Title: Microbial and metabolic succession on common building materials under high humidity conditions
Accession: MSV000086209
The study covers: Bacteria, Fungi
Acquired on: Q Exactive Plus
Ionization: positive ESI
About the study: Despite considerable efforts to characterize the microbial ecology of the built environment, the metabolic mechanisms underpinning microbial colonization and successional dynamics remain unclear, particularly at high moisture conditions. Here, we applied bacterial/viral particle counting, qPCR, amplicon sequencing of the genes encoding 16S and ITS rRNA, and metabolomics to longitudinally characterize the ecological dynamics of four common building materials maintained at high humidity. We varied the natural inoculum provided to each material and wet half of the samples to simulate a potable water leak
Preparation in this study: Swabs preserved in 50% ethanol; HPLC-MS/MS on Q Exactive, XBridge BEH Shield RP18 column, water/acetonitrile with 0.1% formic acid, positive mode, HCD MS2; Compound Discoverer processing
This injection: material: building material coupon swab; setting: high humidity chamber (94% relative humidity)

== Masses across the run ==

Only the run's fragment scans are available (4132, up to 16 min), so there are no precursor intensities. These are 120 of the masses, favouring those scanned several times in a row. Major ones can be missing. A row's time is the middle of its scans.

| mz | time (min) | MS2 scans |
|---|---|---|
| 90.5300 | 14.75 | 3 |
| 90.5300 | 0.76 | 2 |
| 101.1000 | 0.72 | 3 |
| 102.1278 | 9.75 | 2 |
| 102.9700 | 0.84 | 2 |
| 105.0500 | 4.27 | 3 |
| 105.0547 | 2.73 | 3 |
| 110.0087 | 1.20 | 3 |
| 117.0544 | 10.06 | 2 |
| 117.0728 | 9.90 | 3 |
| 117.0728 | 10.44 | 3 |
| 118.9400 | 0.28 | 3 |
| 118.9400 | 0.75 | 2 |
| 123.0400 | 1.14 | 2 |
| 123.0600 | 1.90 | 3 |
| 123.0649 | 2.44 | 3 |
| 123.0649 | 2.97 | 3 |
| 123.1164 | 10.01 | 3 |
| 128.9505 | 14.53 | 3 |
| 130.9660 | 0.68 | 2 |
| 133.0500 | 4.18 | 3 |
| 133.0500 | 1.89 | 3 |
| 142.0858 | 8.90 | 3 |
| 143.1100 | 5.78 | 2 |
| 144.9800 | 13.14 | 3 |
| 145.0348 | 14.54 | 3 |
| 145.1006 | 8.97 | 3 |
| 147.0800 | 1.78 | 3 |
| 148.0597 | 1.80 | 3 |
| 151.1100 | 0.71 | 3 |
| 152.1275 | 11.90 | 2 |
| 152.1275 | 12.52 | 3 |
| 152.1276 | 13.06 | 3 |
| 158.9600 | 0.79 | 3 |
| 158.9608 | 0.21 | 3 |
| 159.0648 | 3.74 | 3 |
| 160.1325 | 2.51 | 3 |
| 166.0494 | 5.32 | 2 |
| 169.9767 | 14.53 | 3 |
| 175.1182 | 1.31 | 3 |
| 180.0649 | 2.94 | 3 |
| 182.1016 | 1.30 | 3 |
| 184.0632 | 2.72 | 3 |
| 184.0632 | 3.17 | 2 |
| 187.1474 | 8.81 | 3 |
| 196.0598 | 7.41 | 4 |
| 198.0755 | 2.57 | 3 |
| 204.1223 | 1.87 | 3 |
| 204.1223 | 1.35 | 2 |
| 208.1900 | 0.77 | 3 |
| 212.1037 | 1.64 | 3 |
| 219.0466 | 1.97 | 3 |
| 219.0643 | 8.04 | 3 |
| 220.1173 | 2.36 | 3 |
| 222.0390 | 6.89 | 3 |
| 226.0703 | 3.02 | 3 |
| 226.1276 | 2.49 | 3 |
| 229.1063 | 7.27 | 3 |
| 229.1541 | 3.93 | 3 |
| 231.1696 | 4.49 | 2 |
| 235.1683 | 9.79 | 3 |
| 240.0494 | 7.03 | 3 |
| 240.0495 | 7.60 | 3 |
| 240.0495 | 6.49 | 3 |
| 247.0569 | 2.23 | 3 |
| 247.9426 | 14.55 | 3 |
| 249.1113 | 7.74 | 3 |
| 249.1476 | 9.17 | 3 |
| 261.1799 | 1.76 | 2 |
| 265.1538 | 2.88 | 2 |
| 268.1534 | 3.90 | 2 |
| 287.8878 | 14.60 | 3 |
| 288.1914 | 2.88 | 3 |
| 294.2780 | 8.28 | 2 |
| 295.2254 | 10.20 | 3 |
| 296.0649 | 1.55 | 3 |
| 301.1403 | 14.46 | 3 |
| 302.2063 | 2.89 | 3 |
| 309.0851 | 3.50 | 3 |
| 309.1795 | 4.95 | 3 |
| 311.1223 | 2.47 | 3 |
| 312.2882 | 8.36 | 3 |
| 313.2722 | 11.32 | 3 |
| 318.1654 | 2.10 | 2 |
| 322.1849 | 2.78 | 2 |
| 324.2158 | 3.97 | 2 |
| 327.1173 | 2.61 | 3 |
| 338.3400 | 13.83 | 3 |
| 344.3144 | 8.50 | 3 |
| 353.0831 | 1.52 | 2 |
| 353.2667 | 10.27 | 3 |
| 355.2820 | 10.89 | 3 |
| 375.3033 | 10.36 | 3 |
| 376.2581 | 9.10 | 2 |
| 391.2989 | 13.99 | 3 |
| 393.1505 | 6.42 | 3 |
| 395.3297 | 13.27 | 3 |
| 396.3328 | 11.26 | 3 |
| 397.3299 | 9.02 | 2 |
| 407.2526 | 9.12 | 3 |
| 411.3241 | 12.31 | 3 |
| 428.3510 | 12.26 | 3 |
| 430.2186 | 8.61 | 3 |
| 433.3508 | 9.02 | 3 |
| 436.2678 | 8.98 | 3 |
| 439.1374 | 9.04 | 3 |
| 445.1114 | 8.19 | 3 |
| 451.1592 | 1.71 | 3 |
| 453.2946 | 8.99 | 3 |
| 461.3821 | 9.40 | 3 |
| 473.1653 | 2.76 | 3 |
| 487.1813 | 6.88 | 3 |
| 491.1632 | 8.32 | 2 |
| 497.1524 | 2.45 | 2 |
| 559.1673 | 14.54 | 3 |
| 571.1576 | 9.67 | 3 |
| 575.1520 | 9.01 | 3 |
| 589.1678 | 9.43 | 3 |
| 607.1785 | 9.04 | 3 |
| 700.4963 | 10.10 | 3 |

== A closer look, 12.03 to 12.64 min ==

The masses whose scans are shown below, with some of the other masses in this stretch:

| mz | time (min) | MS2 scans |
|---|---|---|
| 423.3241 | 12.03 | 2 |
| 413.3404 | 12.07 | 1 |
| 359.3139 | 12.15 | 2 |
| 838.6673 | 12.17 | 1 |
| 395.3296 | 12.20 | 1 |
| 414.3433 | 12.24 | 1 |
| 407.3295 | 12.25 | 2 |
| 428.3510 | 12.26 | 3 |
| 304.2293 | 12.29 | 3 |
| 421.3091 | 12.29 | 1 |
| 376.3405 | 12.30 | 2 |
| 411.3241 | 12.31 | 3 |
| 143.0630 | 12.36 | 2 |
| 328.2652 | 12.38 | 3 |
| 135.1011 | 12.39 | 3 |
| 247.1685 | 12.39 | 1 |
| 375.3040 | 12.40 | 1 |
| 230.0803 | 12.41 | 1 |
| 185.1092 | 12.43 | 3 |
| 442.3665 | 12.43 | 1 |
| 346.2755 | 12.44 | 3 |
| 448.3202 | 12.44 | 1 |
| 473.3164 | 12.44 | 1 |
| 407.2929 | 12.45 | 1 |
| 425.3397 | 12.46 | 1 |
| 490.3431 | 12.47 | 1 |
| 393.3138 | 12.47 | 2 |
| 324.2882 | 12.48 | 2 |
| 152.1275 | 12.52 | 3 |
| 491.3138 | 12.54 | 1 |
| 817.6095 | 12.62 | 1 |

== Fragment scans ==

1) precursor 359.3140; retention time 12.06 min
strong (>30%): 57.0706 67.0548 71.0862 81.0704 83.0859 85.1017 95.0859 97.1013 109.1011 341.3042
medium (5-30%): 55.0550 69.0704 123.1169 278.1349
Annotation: C21H42O4, seen as [M+H]+: MG 18:0. Branching and the place of the chain on the backbone are not determined. Belongs to monoacylglycerol.
Fragment ions: 341.3042 = C21H41O3+ loss of H2O; 123.1169 = C9H15+; 109.1011 = C8H13+; 97.1013 = C7H13+; 95.0859 = C7H11+; 85.1017 = C6H13+; 83.0859 = C6H11+; 81.0704 = C6H9+; 71.0862 = C5H11+; 69.0704 = C5H9+; 67.0548 = C5H7+; 57.0706 = C4H9+; 55.0550 = C4H7+

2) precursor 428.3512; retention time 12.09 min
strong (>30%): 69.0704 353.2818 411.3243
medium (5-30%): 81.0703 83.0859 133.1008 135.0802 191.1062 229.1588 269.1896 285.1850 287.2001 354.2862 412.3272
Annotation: Likely formula C28H42O2 ([M+NH4]+, ion C28H46NO2+).
Fragment ions: 411.3243 = C28H43O2+ loss of NH3; 287.2001 = C19H27O2+ loss of C9H19N; 285.1850 = C19H25O2+ loss of C9H21N; 269.1896 = C19H25O+ loss of C9H21NO; 229.1588 = C16H21O+ loss of C12H25NO; 191.1062 = C12H15O2+; 135.0802 = C9H11O+; 133.1008 = C10H13+; 83.0859 = C6H11+; 81.0703 = C6H9+; 69.0704 = C5H9+
Candidates for C28H42O2 [M+NH4]+, with the chance of each: 0.11 CC(C)C(C)C=CC(C)C1CCC2C3=C(CCC21C)C1(C)CCC(O)CC1=CC3=O; 0.04 CC(C)C(C)C=CC(C)C1CC(=O)C2=C3CCC4CC(=O)CCC4(C)C3CCC21C; 0.85 something else

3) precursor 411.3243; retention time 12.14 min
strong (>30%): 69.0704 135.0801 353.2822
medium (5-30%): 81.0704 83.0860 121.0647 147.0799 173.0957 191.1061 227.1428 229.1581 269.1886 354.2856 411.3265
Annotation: Elutes with scan 2, and together they fit one molecule, C28H42O2, as [M+NH4]+ there and [M+H]+ here. The ion is then C28H43O2+.
Fragment ions: 411.3265 = precursor; 353.2822 = C25H37O+ loss of C3H6O; 269.1886 = C19H25O+ loss of C9H18O; 229.1581 = C16H21O+ loss of C12H22O; 227.1428 = C16H19O+ loss of C12H24O; 191.1061 = C12H15O2+; 173.0957 = C12H13O+; 147.0799 = C10H11O+; 135.0801 = C9H11O+; 121.0647 = C8H9O+; 83.0860 = C6H11+; 81.0704 = C6H9+; 69.0704 = C5H9+

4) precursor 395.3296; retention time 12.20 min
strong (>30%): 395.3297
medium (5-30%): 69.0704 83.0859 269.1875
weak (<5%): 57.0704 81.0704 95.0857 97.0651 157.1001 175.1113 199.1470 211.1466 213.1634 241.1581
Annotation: Composition C28H43O+; not identified further. Class: Steroids and steroid derivatives.
Fragment ions: 395.3297 = precursor; 241.1581 = C17H21O+ loss of C11H22; 213.1634 = C16H21+ loss of C12H22O; 199.1470 = C15H19+ loss of C13H24O; 175.1113 = C12H15O+; 157.1001 = C12H13+; 97.0651 = C6H9O+; 95.0857 = C7H11+; 83.0859 = C6H11+; 81.0704 = C6H9+; 69.0704 = C5H9+; 57.0704 = C4H9+
Candidates for C28H42O [M+H]+, with the chance of each: 0.14 CC(C)C(C)C=CC(C)C1CCC2C3C=CC4=CC(=O)CCC4(C)C3CCC12C; 0.86 something else

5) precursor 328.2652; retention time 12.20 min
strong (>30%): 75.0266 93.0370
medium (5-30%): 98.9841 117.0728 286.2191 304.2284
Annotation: Level 4: C19H37NOS | [M+H]+.
Fragment ions: 286.2191 = C16H32NOS+ loss of C3H6; 117.0728 = C6H13S+; 93.0370 = C3H9OS+; 75.0266 = C3H7S+

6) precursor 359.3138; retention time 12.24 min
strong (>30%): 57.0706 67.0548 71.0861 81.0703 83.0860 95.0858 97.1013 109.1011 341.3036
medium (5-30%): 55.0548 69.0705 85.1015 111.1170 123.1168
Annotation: MG 18:0, C21H42O4, [M+H]+ (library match). The spectrum gives chain length, not branching or attachment site. (monoacylglycerol).
Fragment ions: 341.3036 = C21H41O3+ loss of H2O; 123.1168 = C9H15+; 111.1170 = C8H15+; 109.1011 = C8H13+; 97.1013 = C7H13+; 95.0858 = C7H11+; 85.1015 = C6H13+; 83.0860 = C6H11+; 81.0703 = C6H9+; 71.0861 = C5H11+; 69.0705 = C5H9+; 67.0548 = C5H7+; 57.0706 = C4H9+; 55.0548 = C4H7+

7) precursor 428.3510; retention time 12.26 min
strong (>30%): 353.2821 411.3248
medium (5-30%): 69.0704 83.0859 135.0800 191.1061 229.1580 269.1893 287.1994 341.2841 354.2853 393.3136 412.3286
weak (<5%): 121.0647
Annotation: Composition C28H46NO2+; not identified further.
Fragment ions: 411.3248 = C28H43O2+ loss of NH3; 393.3136 = C28H41O+ loss of H2O + NH3; 353.2821 = C25H37O+ loss of C3H9NO; 341.2841 = C24H37O+ loss of C4H9NO; 287.1994 = C19H27O2+ loss of C9H19N; 269.1893 = C19H25O+ loss of C9H21NO; 229.1580 = C16H21O+ loss of C12H25NO; 191.1061 = C12H15O2+; 135.0800 = C9H11O+; 121.0647 = C8H9O+; 83.0859 = C6H11+; 69.0704 = C5H9+

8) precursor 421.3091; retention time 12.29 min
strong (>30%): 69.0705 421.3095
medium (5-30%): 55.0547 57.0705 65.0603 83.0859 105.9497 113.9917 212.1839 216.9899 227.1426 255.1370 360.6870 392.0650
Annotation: Tentative formulas, best first: C29H41O2+ 0.84. Under C29H41O2+: peaks explained: 255.1370 C17H19O2+, 227.1426 C16H19O+, 83.0859 C6H11+, 69.0705 C5H9+, 57.0705 C4H9+, 55.0547 C4H7+.

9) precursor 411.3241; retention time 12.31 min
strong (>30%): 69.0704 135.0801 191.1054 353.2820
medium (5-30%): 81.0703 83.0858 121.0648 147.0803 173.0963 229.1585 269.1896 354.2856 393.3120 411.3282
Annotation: This mass peaks at the same time as that of scan 2, and the two masses fit one molecule, C28H42O2, as [M+NH4]+ there and [M+H]+ here. The ion is then C28H43O2+.
Fragment ions: 411.3282 = precursor; 353.2820 = C25H37O+ loss of C3H6O; 269.1896 = C19H25O+ loss of C9H18O; 229.1585 = C16H21O+ loss of C12H22O; 173.0963 = C12H13O+; 147.0803 = C10H11O+; 135.0801 = C9H11O+; 121.0648 = C8H9O+; 83.0858 = C6H11+; 81.0703 = C6H9+; 69.0704 = C5H9+

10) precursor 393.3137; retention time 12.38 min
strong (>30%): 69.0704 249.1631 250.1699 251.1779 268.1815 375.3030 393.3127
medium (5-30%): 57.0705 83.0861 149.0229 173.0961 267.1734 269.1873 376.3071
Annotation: Composition C28H41O+; not identified further.
Fragment ions: 393.3127 = precursor; 375.3030 = C28H39+ loss of H2O; 268.1815 = C19H24O+•; 267.1734 = C19H23O+ loss of C9H18; 249.1631 = C19H21+ loss of C9H20O; 173.0961 = C12H13O+; 83.0861 = C6H11+; 69.0704 = C5H9+; 57.0705 = C4H9+

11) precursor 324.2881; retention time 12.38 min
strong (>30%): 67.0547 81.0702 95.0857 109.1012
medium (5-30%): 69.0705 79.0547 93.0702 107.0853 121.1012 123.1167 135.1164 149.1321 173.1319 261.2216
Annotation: Likely formula C20H34O2 ([M+NH4]+, ion C20H38NO2+). Class: Fatty Acyls.
Fragment ions: 261.2216 = C18H29O+; 173.1319 = C13H17+; 149.1321 = C11H17+ loss of C9H21NO2; 135.1164 = C10H15+ loss of C10H23NO2; 123.1167 = C9H15+; 121.1012 = C9H13+; 109.1012 = C8H13+; 107.0853 = C8H11+; 95.0857 = C7H11+; 93.0702 = C7H9+; 81.0702 = C6H9+; 79.0547 = C6H7+; 69.0705 = C5H9+; 67.0547 = C5H7+

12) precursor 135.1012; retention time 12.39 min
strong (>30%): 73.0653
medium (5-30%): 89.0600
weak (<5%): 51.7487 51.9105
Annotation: Tentatively 2-(2-Ethoxyethoxy)ethanol, CCOCCOCCO (C6H14O3, [M+H]+). Class: Organooxygen compounds.
Fragment ions: 89.0600 = C4H9O2+ loss of C2H6O; 73.0653 = C4H9O+ loss of C2H6O2
Candidates for C6H14O3 [M+H]+, with the chance of each: 0.60 2-(2-Ethoxyethoxy)ethanol, CCOCCOCCO; 0.40 something else

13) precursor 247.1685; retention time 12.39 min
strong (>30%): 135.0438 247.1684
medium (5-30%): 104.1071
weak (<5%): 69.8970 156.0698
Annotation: Ion formula probably C16H23O2+.
Fragment ions: 247.1684 = precursor; 135.0438 = C8H7O2+ loss of C8H16

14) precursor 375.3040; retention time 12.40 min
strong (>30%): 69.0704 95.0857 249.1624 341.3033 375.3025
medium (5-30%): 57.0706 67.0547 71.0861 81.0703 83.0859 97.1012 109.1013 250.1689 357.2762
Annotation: Composition C28H39+; not identified further.
Fragment ions: 375.3025 = precursor; 249.1624 = C19H21+ loss of C9H18; 109.1013 = C8H13+; 97.1012 = C7H13+; 95.0857 = C7H11+; 83.0859 = C6H11+; 81.0703 = C6H9+; 71.0861 = C5H11+; 69.0704 = C5H9+; 67.0547 = C5H7+; 57.0706 = C4H9+

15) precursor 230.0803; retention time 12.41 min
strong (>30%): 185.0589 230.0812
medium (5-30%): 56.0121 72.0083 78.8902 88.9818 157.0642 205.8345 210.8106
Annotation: Ion formula probably C13H12NO3+.
Fragment ions: 230.0812 = precursor; 185.0589 = C12H9O2+ loss of CH3NO; 157.0642 = C11H9O+ loss of C2H3NO2; 72.0083 = C2H2NO2+ loss of C11H10O; 56.0121 = C2H2NO+ loss of C11H10O2

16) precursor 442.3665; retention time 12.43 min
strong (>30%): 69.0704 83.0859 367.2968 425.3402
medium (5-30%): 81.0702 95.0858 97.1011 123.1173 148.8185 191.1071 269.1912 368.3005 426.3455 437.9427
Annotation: Ion formula probably C29H48NO2+.
Fragment ions: 425.3402 = C29H45O2+ loss of NH3; 191.1071 = C12H15O2+; 123.1173 = C9H15+; 97.1011 = C7H13+; 95.0858 = C7H11+; 83.0859 = C6H11+; 81.0702 = C6H9+; 69.0704 = C5H9+

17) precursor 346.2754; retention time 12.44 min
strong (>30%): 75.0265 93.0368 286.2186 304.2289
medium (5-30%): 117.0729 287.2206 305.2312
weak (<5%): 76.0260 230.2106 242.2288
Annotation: Tentative formulas, best first: C19H40NO2S+ 0.12. Mass differences fit C3H6 to 304.2289.

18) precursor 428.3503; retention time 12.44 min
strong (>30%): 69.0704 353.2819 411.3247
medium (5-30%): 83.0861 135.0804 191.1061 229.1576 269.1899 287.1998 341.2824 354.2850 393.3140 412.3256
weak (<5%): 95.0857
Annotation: Composition C28H46NO2+; not identified further.
Fragment ions: 411.3247 = C28H43O2+ loss of NH3; 393.3140 = C28H41O+ loss of H2O + NH3; 341.2824 = C24H37O+ loss of C4H9NO; 287.1998 = C19H27O2+ loss of C9H19N; 269.1899 = C19H25O+ loss of C9H21NO; 229.1576 = C16H21O+ loss of C12H25NO; 191.1061 = C12H15O2+; 135.0804 = C9H11O+; 95.0857 = C7H11+; 83.0861 = C6H11+; 69.0704 = C5H9+

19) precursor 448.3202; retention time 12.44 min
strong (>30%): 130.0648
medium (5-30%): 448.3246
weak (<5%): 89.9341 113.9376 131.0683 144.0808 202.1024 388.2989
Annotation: Ion formula probably C30H42NO2+.
Fragment ions: 448.3246 = precursor; 388.2989 = C28H38N+ loss of C2H4O2; 130.0648 = C9H8N+

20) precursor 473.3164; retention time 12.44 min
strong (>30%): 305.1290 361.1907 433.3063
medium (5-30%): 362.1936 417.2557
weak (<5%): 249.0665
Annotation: Likely formula C29H45O3P ([M+H]+, ion C29H46O3P+). Class: Benzene and substituted derivatives.
Fragment ions: 417.2557 = C25H38O3P+ loss of C4H8; 361.1907 = C21H30O3P+ loss of C8H16; 305.1290 = C17H22O3P+ loss of C12H24

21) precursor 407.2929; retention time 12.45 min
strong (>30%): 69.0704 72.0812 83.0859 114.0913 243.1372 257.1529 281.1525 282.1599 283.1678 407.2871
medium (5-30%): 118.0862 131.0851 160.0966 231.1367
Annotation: Likely formula C28H38O2 ([M+H]+, ion C28H39O2+).
Fragment ions: 283.1678 = C19H23O2+ loss of C9H16; 282.1599 = C19H22O2+•; 281.1525 = C19H21O2+ loss of C9H18; 257.1529 = C17H21O2+ loss of C11H18; 243.1372 = C16H19O2+ loss of C12H20; 231.1367 = C15H19O2+ loss of C13H20; 131.0851 = C10H11+; 83.0859 = C6H11+; 69.0704 = C5H9+

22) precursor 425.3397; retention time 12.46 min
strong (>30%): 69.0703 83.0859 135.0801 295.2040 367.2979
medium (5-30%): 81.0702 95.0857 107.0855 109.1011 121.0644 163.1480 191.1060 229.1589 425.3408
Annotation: Composition C29H45O2+; not identified further.
Fragment ions: 425.3408 = precursor; 367.2979 = C26H39O+ loss of C3H6O; 295.2040 = C21H27O+ loss of C8H18O; 229.1589 = C16H21O+ loss of C13H24O; 191.1060 = C12H15O2+; 163.1480 = C12H19+; 135.0801 = C9H11O+; 121.0644 = C8H9O+; 109.1011 = C8H13+; 107.0855 = C8H11+; 95.0857 = C7H11+; 83.0859 = C6H11+; 81.0702 = C6H9+; 69.0703 = C5H9+

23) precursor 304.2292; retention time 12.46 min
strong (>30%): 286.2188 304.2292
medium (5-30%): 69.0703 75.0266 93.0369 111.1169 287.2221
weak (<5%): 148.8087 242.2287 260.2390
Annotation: Tentative formulas, best first: C16H34NO2S+ 0.43. Mass differences fit H2O to 286.2188. Fragments with one fitting formula: 111.1169 C8H15+, 69.0703 C5H9+.

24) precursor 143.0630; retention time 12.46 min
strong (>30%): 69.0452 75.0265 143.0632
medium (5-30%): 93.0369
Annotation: Likely formula C6H10N2S ([M+H]+, ion C6H11N2S+). This scan alone may not settle the call.
Fragment ions: 143.0632 = precursor; 75.0265 = C3H7S+ loss of C3H4N2; 69.0452 = C3H5N2+ loss of C3H6S
Candidates for C6H10N2S [M+H]+, with the chance of each: 0.39 3-imidazol-1-ylpropane-1-thiol, SCCCn1ccnc1; 0.61 something else

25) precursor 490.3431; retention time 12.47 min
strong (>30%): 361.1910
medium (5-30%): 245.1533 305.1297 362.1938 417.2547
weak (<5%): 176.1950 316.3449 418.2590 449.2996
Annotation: Comes out with scan 20, and the two masses fit one molecule, C29H45O3P, as [M+H]+ there and [M+NH4]+ here. The ion is then C29H49NO3P+.
Fragment ions: 417.2547 = C25H38O3P+ loss of C4H11N; 361.1910 = C21H30O3P+ loss of C8H19N; 305.1297 = C17H22O3P+ loss of C12H27N
Candidates for C29H45O3P [M+NH4]+, with the chance of each: 0.24 CC(C)(C)c1ccc(OP(C)(=O)Oc2ccc(C(C)(C)C)cc2C(C)(C)C)c(C(C)(C)C)c1; 0.07 bis(2,4-ditert-butylphenyl) methyl phosphite, COP(Oc1ccc(C(C)(C)C)cc1C(C)(C)C)Oc1ccc(C(C)(C)C)cc1C(C)(C)C; 0.69 something else

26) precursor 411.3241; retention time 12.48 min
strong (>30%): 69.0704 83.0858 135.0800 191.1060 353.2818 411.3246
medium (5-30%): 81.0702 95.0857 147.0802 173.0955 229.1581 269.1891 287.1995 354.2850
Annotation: This mass peaks at the same time as that of scan 2, and the two masses fit one molecule, C28H42O2, as [M+NH4]+ there and [M+H]+ here. So this ion is probably C28H43O2+.
Fragment ions: 411.3246 = precursor; 287.1995 = C19H27O2+ loss of C9H16; 269.1891 = C19H25O+ loss of C9H18O; 229.1581 = C16H21O+ loss of C12H22O; 191.1060 = C12H15O2+; 173.0955 = C12H13O+; 147.0802 = C10H11O+; 135.0800 = C9H11O+; 95.0857 = C7H11+; 83.0858 = C6H11+; 81.0702 = C6H9+; 69.0704 = C5H9+
Candidates for C28H42O2 [M+H]+, with the chance of each: 0.10 CC(C)C(C)C=CC(C)C1CCC2C3=C(CCC21C)C1(C)CCC(O)CC1=CC3=O; 0.90 something else

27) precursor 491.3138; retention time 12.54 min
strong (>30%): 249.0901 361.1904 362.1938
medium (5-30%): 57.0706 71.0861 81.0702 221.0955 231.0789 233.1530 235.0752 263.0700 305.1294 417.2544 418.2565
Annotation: Ion formula probably C32H43O4+. This scan alone may not settle the call.

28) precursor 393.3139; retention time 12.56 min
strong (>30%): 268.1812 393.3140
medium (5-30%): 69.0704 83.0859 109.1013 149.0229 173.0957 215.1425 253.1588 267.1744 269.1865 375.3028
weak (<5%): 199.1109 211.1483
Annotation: Composition C28H41O+; not identified further.
Fragment ions: 393.3140 = precursor; 375.3028 = C28H39+ loss of H2O; 268.1812 = C19H24O+•; 267.1744 = C19H23O+ loss of C9H18; 253.1588 = C18H21O+ loss of C10H20; 215.1425 = C15H19O+ loss of C13H22; 211.1483 = C16H19+ loss of C12H22O; 173.0957 = C12H13O+; 109.1013 = C8H13+; 83.0859 = C6H11+; 69.0704 = C5H9+

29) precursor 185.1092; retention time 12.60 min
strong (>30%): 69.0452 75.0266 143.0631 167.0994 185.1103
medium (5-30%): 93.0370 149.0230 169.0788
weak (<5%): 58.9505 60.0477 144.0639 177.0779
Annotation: Mass differences fit H2O to 167.0994, C3H6 to 143.0631. Fragments with one fitting formula: 69.0452 C3H5N2+.

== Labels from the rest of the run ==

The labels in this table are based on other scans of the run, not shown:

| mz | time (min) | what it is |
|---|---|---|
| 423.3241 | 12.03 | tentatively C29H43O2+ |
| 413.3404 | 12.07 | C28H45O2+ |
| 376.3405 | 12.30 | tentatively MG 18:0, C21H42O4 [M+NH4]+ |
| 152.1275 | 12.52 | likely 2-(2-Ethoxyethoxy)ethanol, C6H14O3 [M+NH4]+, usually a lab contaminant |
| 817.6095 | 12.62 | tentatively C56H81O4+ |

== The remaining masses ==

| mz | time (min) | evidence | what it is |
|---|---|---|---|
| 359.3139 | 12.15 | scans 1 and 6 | putatively MG 18:0, C21H42O4 [M+H]+ |
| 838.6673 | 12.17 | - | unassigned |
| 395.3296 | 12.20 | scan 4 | C28H43O+ |
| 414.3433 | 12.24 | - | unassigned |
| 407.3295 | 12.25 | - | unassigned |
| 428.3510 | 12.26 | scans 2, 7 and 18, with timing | probably [M+NH4]+ of the molecule that gives 411.3241 (C28H42O2) |
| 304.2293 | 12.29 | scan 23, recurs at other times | unassigned (perhaps background, or a peak's tail) |
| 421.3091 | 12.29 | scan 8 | unassigned |
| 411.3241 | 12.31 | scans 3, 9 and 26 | probably C28H42O2 [M+H]+ |
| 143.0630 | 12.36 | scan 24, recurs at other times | probably C6H10N2S [M+H]+ (perhaps background, or a peak's tail) |
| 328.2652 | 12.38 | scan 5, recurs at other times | probably C19H37NOS [M+H]+ (perhaps background, or a peak's tail) |
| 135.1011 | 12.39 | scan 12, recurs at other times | tentatively 2-(2-Ethoxyethoxy)ethanol, C6H14O3 [M+H]+, usually a lab contaminant (perhaps background, or a peak's tail) |
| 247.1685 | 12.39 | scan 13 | tentatively C16H23O2+ |
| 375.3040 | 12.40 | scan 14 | C28H39+ |
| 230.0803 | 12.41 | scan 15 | tentatively C13H12NO3+ |
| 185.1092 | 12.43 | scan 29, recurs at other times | unassigned (perhaps background, or a peak's tail) |
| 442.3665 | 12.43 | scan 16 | tentatively C29H48NO2+ |
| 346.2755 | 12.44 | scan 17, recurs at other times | unassigned (perhaps background, or a peak's tail) |
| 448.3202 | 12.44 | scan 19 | tentatively C30H42NO2+ |
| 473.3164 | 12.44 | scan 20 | probably C29H45O3P [M+H]+ |
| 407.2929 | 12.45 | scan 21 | probably C28H38O2 [M+H]+ |
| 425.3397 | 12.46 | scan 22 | C29H45O2+ |
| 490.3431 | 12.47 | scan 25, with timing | probably [M+NH4]+ of the molecule that gives 473.3164 (C29H45O3P) |
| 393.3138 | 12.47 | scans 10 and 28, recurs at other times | C28H41O+ (perhaps background, or a peak's tail) |
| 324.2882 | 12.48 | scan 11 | probably C20H34O2 [M+NH4]+ |
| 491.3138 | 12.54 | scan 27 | tentatively C32H43O4+ |

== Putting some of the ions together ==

- At 12.31 min, 2 masses probably come from one molecule, C28H42O2: 411.3241 [M+H]+ and 428.3510 [M+NH4]+.
- At 12.44 min, 2 masses probably come from one molecule, C29H45O3P: 473.3164 [M+H]+ and 490.3431 [M+NH4]+.